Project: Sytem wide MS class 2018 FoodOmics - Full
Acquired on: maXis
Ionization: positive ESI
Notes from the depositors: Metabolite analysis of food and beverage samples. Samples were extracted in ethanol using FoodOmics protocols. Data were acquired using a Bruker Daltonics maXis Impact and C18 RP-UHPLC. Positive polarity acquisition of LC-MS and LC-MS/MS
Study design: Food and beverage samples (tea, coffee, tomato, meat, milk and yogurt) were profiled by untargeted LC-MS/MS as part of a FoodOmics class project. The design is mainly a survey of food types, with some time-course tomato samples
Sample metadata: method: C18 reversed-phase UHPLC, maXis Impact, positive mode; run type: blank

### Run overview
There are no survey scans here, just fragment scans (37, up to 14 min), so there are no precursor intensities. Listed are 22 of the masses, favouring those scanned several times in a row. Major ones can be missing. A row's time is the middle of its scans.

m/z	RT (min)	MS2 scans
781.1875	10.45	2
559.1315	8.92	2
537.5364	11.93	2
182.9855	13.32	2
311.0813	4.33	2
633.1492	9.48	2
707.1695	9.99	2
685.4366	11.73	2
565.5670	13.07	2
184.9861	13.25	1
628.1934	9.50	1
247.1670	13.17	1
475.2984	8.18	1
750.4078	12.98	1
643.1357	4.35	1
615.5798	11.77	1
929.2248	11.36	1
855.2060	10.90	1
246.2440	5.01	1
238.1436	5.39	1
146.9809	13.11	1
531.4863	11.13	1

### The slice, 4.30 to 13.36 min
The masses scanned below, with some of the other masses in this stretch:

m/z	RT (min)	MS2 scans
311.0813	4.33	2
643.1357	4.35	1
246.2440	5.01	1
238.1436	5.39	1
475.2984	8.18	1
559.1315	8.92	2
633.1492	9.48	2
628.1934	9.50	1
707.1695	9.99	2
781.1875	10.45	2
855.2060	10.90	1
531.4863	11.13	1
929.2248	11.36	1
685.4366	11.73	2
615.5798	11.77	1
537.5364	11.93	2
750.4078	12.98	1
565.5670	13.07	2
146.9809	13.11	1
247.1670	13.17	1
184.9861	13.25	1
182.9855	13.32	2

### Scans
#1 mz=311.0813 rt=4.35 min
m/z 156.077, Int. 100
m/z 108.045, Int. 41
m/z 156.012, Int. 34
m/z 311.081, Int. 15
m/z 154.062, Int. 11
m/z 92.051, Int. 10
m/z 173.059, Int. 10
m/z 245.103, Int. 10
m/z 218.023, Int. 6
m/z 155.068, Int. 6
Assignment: Likely Sulfadimethoxine, COc1cc(NS(=O)(=O)c2ccc(N)cc2)nc(OC)n1 (C12H14N4O4S, [M+H]+). (p = 0.79).
Peak assignments:
  m/z 108.045 C6H6NO+
  m/z 154.062 C6H8N3O2+
  m/z 156.012 C6H6NO2S+
  m/z 156.077 C6H10N3O2+
  m/z 218.023 C6H8N3O4S+ loss of C6H7N
  m/z 245.103 C12H13N4O2+ loss of H2O2S
  m/z 311.081 precursor
Ranked candidates for C12H14N4O4S [M+H]+:
  Sulfadimethoxine, COc1cc(NS(=O)(=O)c2ccc(N)cc2)nc(OC)n1 (0.79)
  sulphamoprine, COc1cc(OC)nc(NS(=O)(=O)c2ccc(N)cc2)n1 (0.09)
  Sulfadoxine, COc1ncnc(NS(=O)(=O)c2ccc(N)cc2)c1OC (0.05)
  none of these (0.07)

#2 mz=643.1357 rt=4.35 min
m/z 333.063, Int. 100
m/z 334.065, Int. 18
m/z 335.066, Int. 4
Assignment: Appears at about the same time as scan 1, and the two masses fit one molecule, C12H14N4O4S, as [M+H]+ there and [2M+Na]+ here. So this ion is probably C24H28N8NaO8S2+.

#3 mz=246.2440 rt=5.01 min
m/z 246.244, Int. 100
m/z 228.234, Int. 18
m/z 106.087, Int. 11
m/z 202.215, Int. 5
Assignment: Ion formula C14H32NO2+; adduct and structure open. A better scan would help confirm this.

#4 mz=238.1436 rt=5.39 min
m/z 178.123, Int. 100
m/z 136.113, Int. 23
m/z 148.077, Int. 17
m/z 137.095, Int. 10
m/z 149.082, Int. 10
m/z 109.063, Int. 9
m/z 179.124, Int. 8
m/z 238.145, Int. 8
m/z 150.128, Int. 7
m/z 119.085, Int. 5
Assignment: C13H20NO3+; most likely C13H19NO3 as [M+H]+. No structure assigned. (p = 0.85).
Peak assignments:
  m/z 119.085 C9H11+
  m/z 136.113 C9H14N+
  m/z 137.095 C9H13O+
  m/z 150.128 C10H16N+ loss of C3H4O3
  m/z 178.123 C11H16NO+ loss of C2H4O2
  m/z 238.145 precursor

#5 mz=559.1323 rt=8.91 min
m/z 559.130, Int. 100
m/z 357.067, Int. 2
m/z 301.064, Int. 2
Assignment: Reads as siloxane background ion. A better scan would help confirm this. (p = 0.93)

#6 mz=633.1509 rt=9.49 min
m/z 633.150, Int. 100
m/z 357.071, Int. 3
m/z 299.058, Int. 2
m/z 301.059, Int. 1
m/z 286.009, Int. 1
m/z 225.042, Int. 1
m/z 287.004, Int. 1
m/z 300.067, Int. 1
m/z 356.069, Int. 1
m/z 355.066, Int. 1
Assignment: Reads as siloxane background ion. (p = 0.95)

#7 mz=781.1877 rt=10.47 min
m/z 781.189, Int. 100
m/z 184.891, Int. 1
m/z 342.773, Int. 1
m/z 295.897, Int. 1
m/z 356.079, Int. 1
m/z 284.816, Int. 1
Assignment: Reads as siloxane background ion. A better scan would help confirm this. (p = 0.93)

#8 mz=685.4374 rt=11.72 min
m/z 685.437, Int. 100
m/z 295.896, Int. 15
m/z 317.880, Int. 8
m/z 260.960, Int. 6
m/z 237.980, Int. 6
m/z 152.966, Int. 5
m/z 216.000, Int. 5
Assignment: Ion formula C42H63NaO4P+; adduct and structure open. This ion alone may not settle the call.

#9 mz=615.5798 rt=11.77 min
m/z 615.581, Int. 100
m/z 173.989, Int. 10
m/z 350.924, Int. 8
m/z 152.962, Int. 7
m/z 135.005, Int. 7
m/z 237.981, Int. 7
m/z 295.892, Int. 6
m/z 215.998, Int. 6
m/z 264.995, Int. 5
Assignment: Reads as inorganic or metal-containing ion. A better scan would help confirm this. (p = 0.78)

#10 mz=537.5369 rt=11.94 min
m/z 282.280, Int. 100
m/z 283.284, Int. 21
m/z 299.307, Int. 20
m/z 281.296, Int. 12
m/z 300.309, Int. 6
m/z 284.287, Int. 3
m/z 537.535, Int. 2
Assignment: [M+H]+ of C34H68N2O2; a weak lead is N-[2-(hexadecanoylamino)ethyl]hexadecanamide, CCCCCCCCCCCCCCCC(=O)NCCNC(=O)CCCCCCCCCCCCCCC or something close to it. (p = 0.68). Likely class: Fatty Acyls.
Peak assignments:
  m/z 281.296 C18H37N2+
  m/z 282.280 C18H36NO+
  m/z 299.307 C18H39N2O+
  m/z 537.535 precursor

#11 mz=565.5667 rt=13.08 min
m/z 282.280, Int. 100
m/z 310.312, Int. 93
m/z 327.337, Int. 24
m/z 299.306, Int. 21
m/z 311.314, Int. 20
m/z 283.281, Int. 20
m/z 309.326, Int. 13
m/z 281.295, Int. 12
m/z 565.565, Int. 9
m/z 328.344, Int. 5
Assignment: Likely N-[2-(hexadecanoylamino)ethyl]octadecanamide, CCCCCCCCCCCCCCCCCC(=O)NCCNC(=O)CCCCCCCCCCCCCCC or a close isomer (C36H72N2O2, [M+H]+). (p = 0.73). Likely class: Fatty Acyls.
Peak assignments:
  m/z 281.295 C18H37N2+
  m/z 282.280 C18H36NO+
  m/z 299.306 C18H39N2O+
  m/z 309.326 C20H41N2+
  m/z 327.337 C20H43N2O+
  m/z 565.565 precursor

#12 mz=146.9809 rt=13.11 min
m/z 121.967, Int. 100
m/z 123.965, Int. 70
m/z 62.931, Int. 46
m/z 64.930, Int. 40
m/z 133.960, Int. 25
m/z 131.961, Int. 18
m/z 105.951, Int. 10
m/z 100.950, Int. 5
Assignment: Reads as inorganic or metal-containing ion. (p = 0.80)

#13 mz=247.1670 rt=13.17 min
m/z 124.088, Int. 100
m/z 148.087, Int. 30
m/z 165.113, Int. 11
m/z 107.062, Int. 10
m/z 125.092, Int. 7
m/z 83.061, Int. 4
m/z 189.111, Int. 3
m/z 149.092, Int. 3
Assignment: Tentative composition C12H19N6+. The call may need more than this one scan.

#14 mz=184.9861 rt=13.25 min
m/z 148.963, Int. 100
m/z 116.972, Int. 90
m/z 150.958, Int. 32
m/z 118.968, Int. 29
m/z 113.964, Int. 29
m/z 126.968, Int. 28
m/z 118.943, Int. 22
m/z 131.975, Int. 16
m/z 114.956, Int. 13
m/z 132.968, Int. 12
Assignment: Reads as inorganic or metal-containing ion. (p = 0.80)

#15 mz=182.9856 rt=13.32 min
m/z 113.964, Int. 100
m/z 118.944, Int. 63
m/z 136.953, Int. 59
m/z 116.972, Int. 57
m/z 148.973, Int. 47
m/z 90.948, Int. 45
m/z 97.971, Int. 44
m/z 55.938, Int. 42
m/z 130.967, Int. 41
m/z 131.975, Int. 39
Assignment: Reads as inorganic or metal-containing ion. (p = 0.80)

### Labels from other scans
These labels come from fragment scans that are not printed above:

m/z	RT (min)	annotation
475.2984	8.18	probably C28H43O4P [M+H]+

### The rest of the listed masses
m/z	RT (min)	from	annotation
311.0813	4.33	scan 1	likely Sulfadimethoxine, C12H14N4O4S [M+H]+, often an added standard
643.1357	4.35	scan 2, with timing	probably [2M+Na]+ of the molecule that gives 311.0813 (likely Sulfadimethoxine), often an added standard
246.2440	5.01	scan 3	probably C14H32NO2+
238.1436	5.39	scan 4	probably C13H19NO3 [M+H]+
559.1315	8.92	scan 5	probably a siloxane background ion
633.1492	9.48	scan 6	probably a siloxane background ion
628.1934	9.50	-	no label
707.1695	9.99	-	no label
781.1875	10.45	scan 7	probably a siloxane background ion
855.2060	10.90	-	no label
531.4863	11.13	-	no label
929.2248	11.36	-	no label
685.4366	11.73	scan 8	probably C42H63NaO4P+
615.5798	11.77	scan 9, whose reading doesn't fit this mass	no label
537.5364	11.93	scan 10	tentatively N-[2-(hexadecanoylamino)ethyl]hexadecanamide or an isomer, C34H68N2O2 [M+H]+, usually a lab contaminant
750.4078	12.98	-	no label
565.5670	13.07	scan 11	likely N-[2-(hexadecanoylamino)ethyl]octadecanamide or an isomer, C36H72N2O2 [M+H]+, usually a lab contaminant
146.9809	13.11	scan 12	probably an inorganic or metal-containing ion
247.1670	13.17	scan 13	tentatively C12H19N6+
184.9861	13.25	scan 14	probably an inorganic or metal-containing ion
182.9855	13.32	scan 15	probably an inorganic or metal-containing ion

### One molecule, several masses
- At 4.33 min, 2 masses probably come from one molecule, likely Sulfadimethoxine (C12H14N4O4S), often an added standard: 311.0813 [M+H]+ and 643.1357 [2M+Na]+.